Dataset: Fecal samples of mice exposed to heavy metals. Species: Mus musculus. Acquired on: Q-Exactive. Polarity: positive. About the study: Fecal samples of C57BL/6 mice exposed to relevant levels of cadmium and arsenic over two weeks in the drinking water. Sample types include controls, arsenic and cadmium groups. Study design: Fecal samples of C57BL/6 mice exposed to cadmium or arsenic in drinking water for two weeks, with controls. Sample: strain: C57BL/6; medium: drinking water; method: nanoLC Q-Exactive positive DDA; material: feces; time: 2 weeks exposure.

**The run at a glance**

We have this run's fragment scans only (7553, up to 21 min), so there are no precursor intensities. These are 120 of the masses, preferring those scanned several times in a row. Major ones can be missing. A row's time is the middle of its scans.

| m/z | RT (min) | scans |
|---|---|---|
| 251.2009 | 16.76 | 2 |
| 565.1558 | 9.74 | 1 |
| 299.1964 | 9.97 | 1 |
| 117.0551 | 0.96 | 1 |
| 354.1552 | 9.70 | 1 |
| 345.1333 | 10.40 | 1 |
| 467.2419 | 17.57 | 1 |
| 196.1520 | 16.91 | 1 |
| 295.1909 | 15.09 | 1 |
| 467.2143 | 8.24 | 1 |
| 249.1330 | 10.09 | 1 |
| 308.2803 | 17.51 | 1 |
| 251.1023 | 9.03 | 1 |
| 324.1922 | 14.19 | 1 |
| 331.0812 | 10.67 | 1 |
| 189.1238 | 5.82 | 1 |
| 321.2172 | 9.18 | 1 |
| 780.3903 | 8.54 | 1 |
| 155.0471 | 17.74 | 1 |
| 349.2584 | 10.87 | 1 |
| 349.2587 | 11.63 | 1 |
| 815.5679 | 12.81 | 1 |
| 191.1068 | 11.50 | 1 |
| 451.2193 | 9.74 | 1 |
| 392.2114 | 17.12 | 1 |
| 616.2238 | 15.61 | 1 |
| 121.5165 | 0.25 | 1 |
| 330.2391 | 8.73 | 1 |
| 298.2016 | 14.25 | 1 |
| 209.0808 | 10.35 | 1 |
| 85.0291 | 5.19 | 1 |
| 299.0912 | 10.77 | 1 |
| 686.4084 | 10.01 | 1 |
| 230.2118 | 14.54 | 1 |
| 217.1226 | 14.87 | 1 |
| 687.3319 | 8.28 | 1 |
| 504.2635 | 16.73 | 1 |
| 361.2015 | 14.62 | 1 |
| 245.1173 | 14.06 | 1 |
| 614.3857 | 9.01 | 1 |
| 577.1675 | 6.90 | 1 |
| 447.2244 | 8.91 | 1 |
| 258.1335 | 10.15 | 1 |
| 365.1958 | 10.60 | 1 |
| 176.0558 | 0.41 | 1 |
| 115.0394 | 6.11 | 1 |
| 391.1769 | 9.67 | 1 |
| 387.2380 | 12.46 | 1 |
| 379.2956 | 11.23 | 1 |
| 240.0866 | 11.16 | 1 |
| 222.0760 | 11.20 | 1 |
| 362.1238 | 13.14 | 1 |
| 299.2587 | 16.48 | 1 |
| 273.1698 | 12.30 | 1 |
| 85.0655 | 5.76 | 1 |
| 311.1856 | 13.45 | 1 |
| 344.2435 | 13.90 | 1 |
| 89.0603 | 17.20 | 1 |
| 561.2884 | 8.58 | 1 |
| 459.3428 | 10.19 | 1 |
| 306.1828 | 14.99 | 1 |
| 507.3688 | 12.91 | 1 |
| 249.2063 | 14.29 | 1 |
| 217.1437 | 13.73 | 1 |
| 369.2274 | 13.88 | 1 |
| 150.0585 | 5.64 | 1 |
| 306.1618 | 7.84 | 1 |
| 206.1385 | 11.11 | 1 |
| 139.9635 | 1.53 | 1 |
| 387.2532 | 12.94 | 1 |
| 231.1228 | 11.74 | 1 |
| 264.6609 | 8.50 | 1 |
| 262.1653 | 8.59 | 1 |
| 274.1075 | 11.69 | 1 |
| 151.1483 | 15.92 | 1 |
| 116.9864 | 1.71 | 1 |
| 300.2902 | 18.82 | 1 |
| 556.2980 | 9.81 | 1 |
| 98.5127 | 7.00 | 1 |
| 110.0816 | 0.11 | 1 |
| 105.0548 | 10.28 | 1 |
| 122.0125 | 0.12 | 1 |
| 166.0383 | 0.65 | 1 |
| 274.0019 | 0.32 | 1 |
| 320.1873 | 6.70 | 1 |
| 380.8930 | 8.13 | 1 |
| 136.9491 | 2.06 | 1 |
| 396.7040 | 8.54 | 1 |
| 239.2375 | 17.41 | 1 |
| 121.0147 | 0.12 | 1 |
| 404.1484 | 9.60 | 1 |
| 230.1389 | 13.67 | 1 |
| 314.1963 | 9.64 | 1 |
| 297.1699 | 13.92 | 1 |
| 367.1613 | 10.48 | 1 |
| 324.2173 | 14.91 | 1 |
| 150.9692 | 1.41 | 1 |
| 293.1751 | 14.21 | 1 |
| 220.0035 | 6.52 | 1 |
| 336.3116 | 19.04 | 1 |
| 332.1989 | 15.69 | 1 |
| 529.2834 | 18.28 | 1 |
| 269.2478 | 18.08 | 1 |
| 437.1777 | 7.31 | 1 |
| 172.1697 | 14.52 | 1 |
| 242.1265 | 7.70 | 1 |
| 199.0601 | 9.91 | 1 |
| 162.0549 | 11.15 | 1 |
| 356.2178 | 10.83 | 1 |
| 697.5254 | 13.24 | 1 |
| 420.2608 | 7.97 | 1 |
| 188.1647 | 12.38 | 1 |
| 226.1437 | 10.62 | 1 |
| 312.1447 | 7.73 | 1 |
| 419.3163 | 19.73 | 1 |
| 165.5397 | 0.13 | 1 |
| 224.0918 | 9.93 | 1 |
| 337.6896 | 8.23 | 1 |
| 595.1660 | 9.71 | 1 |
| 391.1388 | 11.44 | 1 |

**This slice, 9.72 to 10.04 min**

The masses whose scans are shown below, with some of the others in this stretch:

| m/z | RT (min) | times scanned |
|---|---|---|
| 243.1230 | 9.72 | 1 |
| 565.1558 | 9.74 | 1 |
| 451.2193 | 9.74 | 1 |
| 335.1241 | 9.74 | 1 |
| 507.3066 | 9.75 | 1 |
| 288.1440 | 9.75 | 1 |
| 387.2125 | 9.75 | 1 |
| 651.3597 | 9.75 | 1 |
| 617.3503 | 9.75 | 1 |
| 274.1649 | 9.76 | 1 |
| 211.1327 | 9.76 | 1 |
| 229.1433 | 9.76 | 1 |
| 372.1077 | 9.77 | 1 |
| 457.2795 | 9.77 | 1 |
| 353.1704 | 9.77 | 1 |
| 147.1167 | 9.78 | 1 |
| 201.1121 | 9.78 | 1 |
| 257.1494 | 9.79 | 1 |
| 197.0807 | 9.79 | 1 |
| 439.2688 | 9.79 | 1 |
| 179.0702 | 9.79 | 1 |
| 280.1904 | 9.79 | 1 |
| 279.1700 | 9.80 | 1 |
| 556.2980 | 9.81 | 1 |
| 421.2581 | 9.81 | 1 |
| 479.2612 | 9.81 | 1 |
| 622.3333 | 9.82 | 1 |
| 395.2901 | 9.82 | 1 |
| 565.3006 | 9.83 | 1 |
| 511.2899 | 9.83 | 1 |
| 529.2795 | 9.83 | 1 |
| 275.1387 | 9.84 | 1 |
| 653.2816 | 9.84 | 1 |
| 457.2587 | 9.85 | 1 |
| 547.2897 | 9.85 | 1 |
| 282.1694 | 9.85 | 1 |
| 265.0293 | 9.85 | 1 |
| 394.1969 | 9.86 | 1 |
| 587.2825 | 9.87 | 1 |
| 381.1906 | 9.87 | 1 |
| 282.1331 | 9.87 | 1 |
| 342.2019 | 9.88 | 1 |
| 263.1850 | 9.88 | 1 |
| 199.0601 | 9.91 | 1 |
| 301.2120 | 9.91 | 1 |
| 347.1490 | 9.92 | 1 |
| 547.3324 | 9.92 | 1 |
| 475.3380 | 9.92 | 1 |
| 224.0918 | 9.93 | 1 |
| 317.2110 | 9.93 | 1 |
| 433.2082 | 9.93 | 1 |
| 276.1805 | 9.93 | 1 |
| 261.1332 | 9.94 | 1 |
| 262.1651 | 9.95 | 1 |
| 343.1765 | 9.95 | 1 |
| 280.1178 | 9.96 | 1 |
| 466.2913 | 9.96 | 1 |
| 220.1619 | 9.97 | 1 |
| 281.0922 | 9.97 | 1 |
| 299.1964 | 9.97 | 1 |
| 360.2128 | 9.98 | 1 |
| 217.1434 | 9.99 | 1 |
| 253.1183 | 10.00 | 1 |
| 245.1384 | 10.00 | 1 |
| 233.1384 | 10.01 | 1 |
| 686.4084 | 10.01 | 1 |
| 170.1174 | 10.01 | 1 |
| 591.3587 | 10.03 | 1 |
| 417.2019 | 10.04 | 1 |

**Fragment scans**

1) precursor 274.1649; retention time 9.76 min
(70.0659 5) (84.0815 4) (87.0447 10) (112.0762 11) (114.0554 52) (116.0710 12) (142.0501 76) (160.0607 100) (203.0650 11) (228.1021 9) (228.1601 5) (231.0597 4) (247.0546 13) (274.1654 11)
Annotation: C13H24NO5+; most likely C13H23NO5 as [M+H]+. No structure assigned. Class: Carboxylic acids and derivatives.
Annotated peaks:
  70.0659: C4H8N+
  87.0447: C4H7O2+
  112.0762: C6H10NO+
  114.0554: C5H8NO2+
  116.0710: C5H10NO2+
  142.0501: C6H8NO3+
  160.0607: C6H10NO4+
  228.1601: C12H22NO3+ (loss of CH2O2)
  274.1654: precursor
Ranked candidates for C13H23NO5 [M+H]+:
  CCCCCC(=O)CC(NCCCC(=O)O)C(=O)O (in silico), p=21%
  none of these, p=79%

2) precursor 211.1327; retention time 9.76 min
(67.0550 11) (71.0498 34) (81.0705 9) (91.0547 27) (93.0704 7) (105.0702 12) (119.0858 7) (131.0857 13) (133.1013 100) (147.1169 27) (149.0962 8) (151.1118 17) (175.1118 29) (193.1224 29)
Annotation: Composition C12H19O3+; not identified further.
Annotated peaks:
  67.0550: C5H7+
  71.0498: C4H7O+
  81.0705: C6H9+
  91.0547: C7H7+
  93.0704: C7H9+
  105.0702: C8H9+
  119.0858: C9H11+ (loss of C3H8O3)
  131.0857: C10H11+
  133.1013: C10H13+ (loss of C2H6O3)
  147.1169: C11H15+ (loss of CH2O2 + H2O)
  149.0962: C10H13O+ (loss of C2H6O2)
  151.1118: C10H15O+ (loss of C2H4O2)
  175.1118: C12H15O+ (loss of 2 H2O)
  193.1224: C12H17O2+ (loss of H2O)

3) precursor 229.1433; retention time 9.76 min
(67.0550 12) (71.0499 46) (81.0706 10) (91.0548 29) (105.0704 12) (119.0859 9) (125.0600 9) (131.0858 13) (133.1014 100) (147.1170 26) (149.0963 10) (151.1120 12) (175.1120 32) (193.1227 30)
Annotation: C12H21O4+; most likely C12H20O4 as [M+H]+. No structure assigned.
Annotated peaks:
  67.0550: C5H7+
  71.0499: C4H7O+
  81.0706: C6H9+
  91.0548: C7H7+
  105.0704: C8H9+
  119.0859: C9H11+
  125.0600: C7H9O2+
  131.0858: C10H11+
  133.1014: C10H13+
  147.1170: C11H15+
  149.0963: C10H13O+
  151.1120: C10H15O+ (loss of C2H6O3)
  175.1120: C12H15O+ (loss of 3 H2O)
  193.1227: C12H17O2+ (loss of 2 H2O)

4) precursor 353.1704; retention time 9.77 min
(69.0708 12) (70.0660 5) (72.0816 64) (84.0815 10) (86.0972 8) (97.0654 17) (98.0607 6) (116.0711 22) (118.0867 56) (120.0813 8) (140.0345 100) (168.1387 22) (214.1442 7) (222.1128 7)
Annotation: C17H25N2O6+; most likely C17H24N2O6 as [M+H]+. No structure assigned. Class: Carboxylic acids and derivatives.
Annotated peaks:
  69.0708: C5H9+
  70.0660: C4H8N+
  72.0816: C4H10N+
  84.0815: C5H10N+
  86.0972: C5H12N+
  97.0654: C6H9O+
  98.0607: C5H8NO+
  116.0711: C5H10NO2+
  118.0867: C5H12NO2+
  120.0813: C8H10N+
  140.0345: C6H6NO3+
  168.1387: C10H18NO+
  214.1442: C11H20NO3+
  222.1128: C12H16NO3+
Ranked candidates for C17H24N2O6 [M+H]+:
  CC(C)C(C(=O)O)N(C(=O)CCCCCO)C(=O)c1cccnc1O (in silico), p=13%
  none of these, p=87%

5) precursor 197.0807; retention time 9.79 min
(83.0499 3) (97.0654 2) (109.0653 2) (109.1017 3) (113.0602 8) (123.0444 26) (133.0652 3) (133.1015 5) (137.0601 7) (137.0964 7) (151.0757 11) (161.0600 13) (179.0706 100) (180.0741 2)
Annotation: C10H13O4+; most likely C10H12O4 as [M+H]+. No structure assigned.
Annotated peaks:
  113.0602: C6H9O2+ (loss of C4H4O2)
  123.0444: C7H7O2+ (loss of C3H6O2)
  137.0601: C8H9O2+ (loss of C2H4O2)
  151.0757: C9H11O2+ (loss of CH2O2)
  161.0600: C10H9O2+ (loss of 2 H2O)
  179.0706: C10H11O3+ (loss of H2O)

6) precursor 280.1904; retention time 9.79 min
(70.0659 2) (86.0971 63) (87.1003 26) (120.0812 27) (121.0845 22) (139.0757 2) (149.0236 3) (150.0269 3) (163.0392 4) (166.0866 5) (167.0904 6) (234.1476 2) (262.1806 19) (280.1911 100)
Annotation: Best ion formula, uncertain: C16H26NO3+. This scan alone may not settle the call.
Annotated peaks:
  86.0971: C5H12N+
  120.0812: C8H10N+
  149.0236: C8H5O3+
  166.0866: C9H12NO2+
  262.1806: C16H24NO2+ (loss of H2O)
  280.1911: precursor

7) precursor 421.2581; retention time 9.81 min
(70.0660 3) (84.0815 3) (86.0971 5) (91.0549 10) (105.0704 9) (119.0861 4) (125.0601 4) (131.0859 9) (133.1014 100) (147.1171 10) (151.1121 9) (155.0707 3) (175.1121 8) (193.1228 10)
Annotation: Best ion formula, uncertain: C24H37O6+.
Annotated peaks:
  91.0549: C7H7+
  105.0704: C8H9+
  125.0601: C7H9O2+
  131.0859: C10H11+
  133.1014: C10H13+
  147.1171: C11H15+
  151.1121: C10H15O+
  175.1121: C12H15O+
  193.1228: C12H17O2+

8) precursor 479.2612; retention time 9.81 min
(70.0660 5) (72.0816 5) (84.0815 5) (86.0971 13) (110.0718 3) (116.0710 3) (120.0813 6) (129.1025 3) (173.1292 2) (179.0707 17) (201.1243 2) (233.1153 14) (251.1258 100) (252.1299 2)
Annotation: Low-mass fragments fit 120.0813 C8H10N+, 86.0971 C5H12N+, 72.0816 C4H10N+. No formula scored well. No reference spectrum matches.

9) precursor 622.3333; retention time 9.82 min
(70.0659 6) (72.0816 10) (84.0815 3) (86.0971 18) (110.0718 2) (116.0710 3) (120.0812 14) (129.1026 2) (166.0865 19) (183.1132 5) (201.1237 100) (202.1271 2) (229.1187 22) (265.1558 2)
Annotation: Low-mass fragments fit 120.0812 C8H10N+, 86.0971 C5H12N+, 72.0816 C4H10N+, 70.0659 C4H8N+. No formula scored well. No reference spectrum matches.

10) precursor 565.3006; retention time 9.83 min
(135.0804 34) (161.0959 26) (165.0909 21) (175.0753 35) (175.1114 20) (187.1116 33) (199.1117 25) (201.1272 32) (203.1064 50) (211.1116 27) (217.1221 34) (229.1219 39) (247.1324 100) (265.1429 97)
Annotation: Best ion formula, uncertain: C30H45O10+.
Annotated peaks:
  135.0804: C9H11O+
  161.0959: C11H13O+
  165.0909: C10H13O2+
  175.0753: C11H11O2+
  187.1116: C13H15O+
  199.1117: C14H15O+
  211.1116: C15H15O+

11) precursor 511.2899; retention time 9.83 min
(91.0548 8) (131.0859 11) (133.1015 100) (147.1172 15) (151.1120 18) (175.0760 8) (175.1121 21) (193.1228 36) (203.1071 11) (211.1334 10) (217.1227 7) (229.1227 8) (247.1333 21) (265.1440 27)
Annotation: Best ion formula, uncertain: C27H43O9+.
Annotated peaks:
  91.0548: C7H7+
  131.0859: C10H11+
  133.1015: C10H13+
  147.1172: C11H15+
  151.1120: C10H15O+
  175.0760: C11H11O2+
  175.1121: C12H15O+
  193.1228: C12H17O2+
  203.1071: C13H15O2+
  211.1334: C12H19O3+
  217.1227: C14H17O2+
  229.1227: C15H17O2+
  247.1333: C15H19O3+
  265.1440: C15H21O4+

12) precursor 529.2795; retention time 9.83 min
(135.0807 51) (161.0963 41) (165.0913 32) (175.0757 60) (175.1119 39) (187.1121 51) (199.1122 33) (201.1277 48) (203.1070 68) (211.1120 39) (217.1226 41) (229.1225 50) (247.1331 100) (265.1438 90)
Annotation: The ion at 265.1438 would be the monomer if this is a proton-bound dimer. No formula scored well. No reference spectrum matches.

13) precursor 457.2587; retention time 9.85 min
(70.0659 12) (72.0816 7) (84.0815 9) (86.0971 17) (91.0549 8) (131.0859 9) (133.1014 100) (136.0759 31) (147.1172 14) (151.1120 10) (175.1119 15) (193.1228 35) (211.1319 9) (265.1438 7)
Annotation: Low-mass fragments fit 147.1172 C11H15+, 133.1014 C10H13+, 131.0859 C10H11+, 91.0549 C7H7+, 86.0971 C5H12N+, 84.0815 C5H10N+, 72.0816 C4H10N+, 70.0659 C4H8N+. Commonly read as 86.0971 (leucine or isoleucine immonium), though other structures fit. No formula scored well. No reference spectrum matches.

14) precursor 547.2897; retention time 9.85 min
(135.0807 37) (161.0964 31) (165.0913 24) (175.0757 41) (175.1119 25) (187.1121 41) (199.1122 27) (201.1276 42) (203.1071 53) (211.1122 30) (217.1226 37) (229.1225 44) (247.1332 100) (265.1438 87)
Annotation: No formula scored well. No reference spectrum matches.

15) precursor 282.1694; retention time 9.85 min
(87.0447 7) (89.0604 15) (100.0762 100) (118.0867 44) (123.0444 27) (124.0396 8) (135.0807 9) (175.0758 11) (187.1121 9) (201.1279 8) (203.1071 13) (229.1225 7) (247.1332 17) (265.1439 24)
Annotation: Best ion formula, uncertain: C15H24NO4+.
Annotated peaks:
  87.0447: C4H7O2+
  100.0762: C5H10NO+
  118.0867: C5H12NO2+
  123.0444: C7H7O2+
  124.0396: C6H6NO2+
  135.0807: C9H11O+
  187.1121: C13H15O+
  201.1279: C14H17O+
  203.1071: C13H15O2+
  229.1225: C15H17O2+ (loss of 2 H2O + NH3)
  247.1332: C15H19O3+ (loss of H2O + NH3)
  265.1439: C15H21O4+ (loss of NH3)

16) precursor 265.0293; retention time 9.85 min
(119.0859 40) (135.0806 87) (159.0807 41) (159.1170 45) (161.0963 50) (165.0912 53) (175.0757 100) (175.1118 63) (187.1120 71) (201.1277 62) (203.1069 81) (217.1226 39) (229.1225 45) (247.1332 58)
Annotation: No formula scored well. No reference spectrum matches.

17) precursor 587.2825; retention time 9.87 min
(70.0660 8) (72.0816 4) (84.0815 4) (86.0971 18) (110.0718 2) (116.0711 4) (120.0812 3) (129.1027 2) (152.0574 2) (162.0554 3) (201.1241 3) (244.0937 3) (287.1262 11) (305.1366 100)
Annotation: Low-mass fragments fit 86.0971 C5H12N+, 70.0660 C4H8N+. No formula scored well. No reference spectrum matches.

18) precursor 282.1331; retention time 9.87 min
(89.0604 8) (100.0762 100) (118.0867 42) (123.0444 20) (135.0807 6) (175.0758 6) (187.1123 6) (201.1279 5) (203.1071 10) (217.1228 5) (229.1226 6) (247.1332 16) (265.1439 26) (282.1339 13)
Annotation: Best ion formula, uncertain: C14H20NO5+.
Annotated peaks:
  89.0604: C4H9O2+
  100.0762: C5H10NO+
  118.0867: C5H12NO2+
  123.0444: C7H7O2+
  135.0807: C9H11O+
  175.0758: C11H11O2+
  187.1123: C13H15O+ (loss of CH5NO4)
  203.1071: C13H15O2+ (loss of CH5NO3)
  282.1339: precursor

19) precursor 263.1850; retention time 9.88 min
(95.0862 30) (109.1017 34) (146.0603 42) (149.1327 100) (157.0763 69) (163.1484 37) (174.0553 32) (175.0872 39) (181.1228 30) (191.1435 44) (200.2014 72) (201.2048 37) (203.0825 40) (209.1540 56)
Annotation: Mass differences fit 3 H2O to 209.1540. Low-mass fragments fit 163.1484 C12H19+, 149.1327 C11H17+, 109.1017 C8H13+, 95.0862 C7H11+. No formula scored well. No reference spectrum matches.

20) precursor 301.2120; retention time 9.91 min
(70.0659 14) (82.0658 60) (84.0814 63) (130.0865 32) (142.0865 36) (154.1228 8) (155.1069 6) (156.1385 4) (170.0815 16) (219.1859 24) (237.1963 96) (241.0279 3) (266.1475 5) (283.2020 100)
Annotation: Best ion formula, uncertain: C15H29N2O4+. This scan alone may not settle the call.
Annotated peaks:
  70.0659: C4H8N+
  82.0658: C5H8N+
  84.0814: C5H10N+
  130.0865: C6H12NO2+
  142.0865: C7H12NO2+
  154.1228: C9H16NO+
  155.1069: C9H15O2+
  170.0815: C8H12NO3+
  219.1859: C14H23N2+
  237.1963: C14H25N2O+ (loss of CH2O2 + H2O)
  283.2020: C15H27N2O3+ (loss of H2O)

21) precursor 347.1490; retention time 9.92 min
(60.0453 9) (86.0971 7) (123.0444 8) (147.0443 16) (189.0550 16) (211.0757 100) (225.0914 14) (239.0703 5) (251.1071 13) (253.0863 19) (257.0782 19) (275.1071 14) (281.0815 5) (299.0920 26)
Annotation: C19H23O6+; most likely C19H22O6 as [M+H]+. No structure assigned.
Annotated peaks:
  123.0444: C7H7O2+
  147.0443: C9H7O2+
  189.0550: C11H9O3+
  211.0757: C14H11O2+
  225.0914: C15H13O2+
  251.1071: C17H15O2+
  253.0863: C16H13O3+
  275.1071: C19H15O2+
  281.0815: C17H13O4+
  299.0920: C17H15O5+
Ranked candidates for C19H22O6 [M+H]+:
  Oc1ccc2cc1-c1cc(ccc1O)CC(O)C(O)CC(O)C(O)C2, p=8%
  1,2,2,5,6-pentamethoxy-9,10-dihydrophenanthren-3-one, COC1=C2CCc3ccc(OC)c(OC)c3C2=CC(=O)C1(OC)OC, p=4%
  Oc1ccc2cc1-c1cc(ccc1O)CC(O)C(O)C(O)CC(O)C2, p=3%
  none of these, p=85%

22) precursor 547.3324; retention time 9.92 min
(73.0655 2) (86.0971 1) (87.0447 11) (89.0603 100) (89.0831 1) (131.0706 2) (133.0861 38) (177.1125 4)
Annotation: [M+H]+ of C24H50O13, probably dodecaethylene glycol, OCCOCCOCCOCCOCCOCCOCCOCCOCCOCCOCCOCCO. Class: Organooxygen compounds.
Annotated peaks:
  87.0447: C4H7O2+
  89.0603: C4H9O2+ (piece *CCOCCO)
  133.0861: C6H13O3+ (piece *CCOCCOCCO)
Ranked candidates for C24H50O13 [M+H]+:
  dodecaethylene glycol, OCCOCCOCCOCCOCCOCCOCCOCCOCCOCCOCCOCCO, p=84%
  none of these, p=16%

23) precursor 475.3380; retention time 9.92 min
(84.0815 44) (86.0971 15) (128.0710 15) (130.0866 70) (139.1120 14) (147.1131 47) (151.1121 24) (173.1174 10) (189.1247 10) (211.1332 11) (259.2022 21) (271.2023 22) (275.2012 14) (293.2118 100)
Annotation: Best ion formula, uncertain: C24H47N2O7+.
Annotated peaks:
  84.0815: C5H10N+
  86.0971: C5H12N+
  128.0710: C6H10NO2+
  130.0866: C6H12NO2+
  139.1120: C9H15O+
  147.1131: C6H15N2O2+
  151.1121: C10H15O+
  173.1174: C9H17O3+
  189.1247: C8H17N2O3+
  211.1332: C12H19O3+
  259.2022: C13H27N2O3+
  271.2023: C14H27N2O3+

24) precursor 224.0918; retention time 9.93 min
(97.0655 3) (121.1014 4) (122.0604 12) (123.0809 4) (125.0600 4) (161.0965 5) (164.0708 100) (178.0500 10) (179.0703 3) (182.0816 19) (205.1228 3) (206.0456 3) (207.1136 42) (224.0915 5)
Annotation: C11H14NO4+; most likely C11H13NO4 as [M+H]+. No structure assigned. This scan alone may not settle the call.
Annotated peaks:
  122.0604: C7H8NO+
  164.0708: C9H10NO2+ (loss of C2H4O2)
  178.0500: C9H8NO3+ (loss of C2H6O)
  182.0816: C9H12NO3+ (loss of C2H2O)
  224.0915: precursor

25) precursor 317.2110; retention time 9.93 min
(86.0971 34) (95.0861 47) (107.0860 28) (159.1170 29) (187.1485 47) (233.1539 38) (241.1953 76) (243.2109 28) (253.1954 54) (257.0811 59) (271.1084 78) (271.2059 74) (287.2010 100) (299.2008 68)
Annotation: Mass differences fit H2O to 299.2008, CH2O to 287.2010, CH2O2 to 271.2059, CH2O2 + H2O to 253.1954. Low-mass fragments fit 159.1170 C12H15+, 107.0860 C8H11+, 95.0861 C7H11+, 86.0971 C5H12N+. Commonly read as 86.0971 (leucine or isoleucine immonium), though other structures fit. No formula scored well. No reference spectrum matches.

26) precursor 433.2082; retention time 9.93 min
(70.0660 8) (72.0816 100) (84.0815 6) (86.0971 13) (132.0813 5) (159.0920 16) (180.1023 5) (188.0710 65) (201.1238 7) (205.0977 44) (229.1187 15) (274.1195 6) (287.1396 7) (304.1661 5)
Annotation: Tentatively CC(C)C(N)C(=O)NC(CCC(=O)O)C(=O)NC(Cc1c[nH]c2ccccc12)C(=O)O or a related isomer (C21H28N4O6, [M+H]+). Class: Polypeptides.
Annotated peaks:
  70.0660: C4H8N+
  72.0816: C4H10N+
  84.0815: C5H10N+
  86.0971: C5H12N+
  132.0813: C9H10N+
  159.0920: C10H11N2+
  180.1023: C10H14NO2+
  188.0710: C11H10NO2+
  201.1238: C9H17N2O3+
  205.0977: C11H13N2O2+
  229.1187: C10H17N2O4+
  274.1195: C14H16N3O3+
  287.1396: C16H19N2O3+
  304.1661: C16H22N3O3+
Ranked candidates for C21H28N4O6 [M+H]+:
  CC(C)C(N)C(=O)NC(CCC(=O)O)C(=O)NC(Cc1c[nH]c2ccccc12)C(=O)O, p=18%
  CC(C)C(NC(=O)C(N)CCC(=O)O)C(=O)NC(Cc1c[nH]c2ccccc12)C(=O)O, p=7%
  none of these, p=75%

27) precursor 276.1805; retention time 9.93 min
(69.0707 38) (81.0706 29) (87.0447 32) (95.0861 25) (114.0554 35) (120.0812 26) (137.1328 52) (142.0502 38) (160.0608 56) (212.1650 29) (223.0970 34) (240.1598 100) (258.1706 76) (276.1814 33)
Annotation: C13H26NO5+; most likely C13H25NO5 as [M+H]+. No structure assigned.
Annotated peaks:
  69.0707: C5H9+
  81.0706: C6H9+
  87.0447: C4H7O2+
  95.0861: C7H11+
  114.0554: C5H8NO2+
  120.0812: C8H10N+
  137.1328: C10H17+
  142.0502: C6H8NO3+
  160.0608: C6H10NO4+
  212.1650: C12H22NO2+ (loss of CH2O2 + H2O)
  240.1598: C13H22NO3+ (loss of 2 H2O)
  258.1706: C13H24NO4+ (loss of H2O)
  276.1814: precursor

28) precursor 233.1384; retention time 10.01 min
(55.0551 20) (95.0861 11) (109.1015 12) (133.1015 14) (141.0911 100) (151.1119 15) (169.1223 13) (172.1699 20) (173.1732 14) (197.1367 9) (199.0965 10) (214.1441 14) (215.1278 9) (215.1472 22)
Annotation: C11H21O5+; most likely C11H20O5 as [M+H]+. No structure assigned.
Annotated peaks:
  55.0551: C4H7+
  95.0861: C7H11+
  109.1015: C8H13+
  133.1015: C10H13+
  141.0911: C8H13O2+ (loss of C3H8O3)
  151.1119: C10H15O+
  169.1223: C10H17O2+ (loss of CH2O2 + H2O)
  199.0965: C10H15O4+
  215.1278: C11H19O4+ (loss of H2O)

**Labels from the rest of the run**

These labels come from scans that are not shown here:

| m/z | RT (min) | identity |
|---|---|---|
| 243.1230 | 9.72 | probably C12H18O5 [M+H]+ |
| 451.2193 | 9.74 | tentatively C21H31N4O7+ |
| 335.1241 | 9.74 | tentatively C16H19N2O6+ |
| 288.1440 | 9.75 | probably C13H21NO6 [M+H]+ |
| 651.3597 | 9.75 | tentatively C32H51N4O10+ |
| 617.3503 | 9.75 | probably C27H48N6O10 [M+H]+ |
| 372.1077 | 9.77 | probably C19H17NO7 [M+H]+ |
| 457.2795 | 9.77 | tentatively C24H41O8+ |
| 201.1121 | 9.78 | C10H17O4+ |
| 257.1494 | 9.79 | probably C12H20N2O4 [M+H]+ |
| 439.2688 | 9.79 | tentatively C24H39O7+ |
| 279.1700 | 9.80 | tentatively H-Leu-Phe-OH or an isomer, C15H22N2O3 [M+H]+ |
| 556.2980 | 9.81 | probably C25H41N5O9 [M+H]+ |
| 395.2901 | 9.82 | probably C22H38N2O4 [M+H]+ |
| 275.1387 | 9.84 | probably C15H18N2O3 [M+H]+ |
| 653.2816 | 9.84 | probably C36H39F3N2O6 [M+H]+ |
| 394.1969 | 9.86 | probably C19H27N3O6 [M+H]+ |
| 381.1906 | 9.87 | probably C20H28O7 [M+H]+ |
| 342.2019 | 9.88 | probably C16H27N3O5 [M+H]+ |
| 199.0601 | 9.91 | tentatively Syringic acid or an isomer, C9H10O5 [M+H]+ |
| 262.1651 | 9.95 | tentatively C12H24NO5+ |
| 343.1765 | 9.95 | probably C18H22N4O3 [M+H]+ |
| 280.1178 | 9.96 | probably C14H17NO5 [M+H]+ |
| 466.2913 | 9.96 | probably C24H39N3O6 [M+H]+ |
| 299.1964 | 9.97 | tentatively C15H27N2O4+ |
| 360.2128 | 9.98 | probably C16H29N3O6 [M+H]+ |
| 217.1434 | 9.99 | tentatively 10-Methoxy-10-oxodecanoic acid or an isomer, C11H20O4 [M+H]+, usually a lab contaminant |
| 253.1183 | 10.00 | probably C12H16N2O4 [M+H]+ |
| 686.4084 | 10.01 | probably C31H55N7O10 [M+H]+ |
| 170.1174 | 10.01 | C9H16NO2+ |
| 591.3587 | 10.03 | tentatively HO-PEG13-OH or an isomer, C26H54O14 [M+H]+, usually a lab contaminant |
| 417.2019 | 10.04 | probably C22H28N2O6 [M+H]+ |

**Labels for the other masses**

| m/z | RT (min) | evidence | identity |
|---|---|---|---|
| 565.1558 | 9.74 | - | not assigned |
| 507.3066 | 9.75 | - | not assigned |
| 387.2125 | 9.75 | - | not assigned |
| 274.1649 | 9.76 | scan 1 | probably C13H23NO5 [M+H]+ |
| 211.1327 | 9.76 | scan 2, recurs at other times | C12H19O3+ (perhaps background, or a peak's tail) |
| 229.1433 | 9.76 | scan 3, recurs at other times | probably C12H20O4 [M+H]+ (perhaps background, or a peak's tail) |
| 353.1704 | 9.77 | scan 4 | probably C17H24N2O6 [M+H]+ |
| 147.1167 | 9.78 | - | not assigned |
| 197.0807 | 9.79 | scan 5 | probably C10H12O4 [M+H]+ |
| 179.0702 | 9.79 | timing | probably [M+H-H2O]+ of the molecule that gives 197.0807 (C10H12O4) |
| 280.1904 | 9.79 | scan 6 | tentatively C16H26NO3+ |
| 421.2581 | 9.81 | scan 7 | tentatively C24H37O6+ |
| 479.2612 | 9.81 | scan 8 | not assigned |
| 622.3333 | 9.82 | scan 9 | not assigned |
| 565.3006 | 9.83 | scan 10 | tentatively C30H45O10+ |
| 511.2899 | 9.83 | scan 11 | tentatively C27H43O9+ |
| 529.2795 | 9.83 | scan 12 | not assigned |
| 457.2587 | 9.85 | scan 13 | not assigned |
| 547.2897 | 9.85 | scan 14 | not assigned |
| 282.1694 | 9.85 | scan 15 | tentatively C15H24NO4+ |
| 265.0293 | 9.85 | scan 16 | not assigned |
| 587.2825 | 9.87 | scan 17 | not assigned |
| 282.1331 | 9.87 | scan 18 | tentatively C14H20NO5+ |
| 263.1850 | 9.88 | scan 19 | not assigned |
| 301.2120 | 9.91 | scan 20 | tentatively C15H29N2O4+ |
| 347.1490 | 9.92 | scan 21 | probably C19H22O6 [M+H]+ |
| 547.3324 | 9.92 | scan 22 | likely dodecaethylene glycol, C24H50O13 [M+H]+, usually a lab contaminant |
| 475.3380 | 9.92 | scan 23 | tentatively C24H47N2O7+ |
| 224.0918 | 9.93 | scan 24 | probably C11H13NO4 [M+H]+ |
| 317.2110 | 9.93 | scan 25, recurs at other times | not assigned (perhaps background, or a peak's tail) |
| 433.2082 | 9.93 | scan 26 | tentatively CC(C)C(N)C(=O)NC(CCC(=O)O)C(=O)NC(Cc1c[nH]c2ccccc12)C(=O)O or an isomer, C21H28N4O6 [M+H]+ |
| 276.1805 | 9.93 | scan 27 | probably C13H25NO5 [M+H]+ |
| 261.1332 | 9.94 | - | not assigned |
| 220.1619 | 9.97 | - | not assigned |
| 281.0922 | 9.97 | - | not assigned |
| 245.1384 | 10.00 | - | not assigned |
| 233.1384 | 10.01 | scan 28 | probably C11H20O5 [M+H]+ |

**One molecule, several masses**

- At 9.79 min, 2 masses probably come from one molecule, C10H12O4: 197.0807 [M+H]+ and 179.0702 [M+H-H2O]+.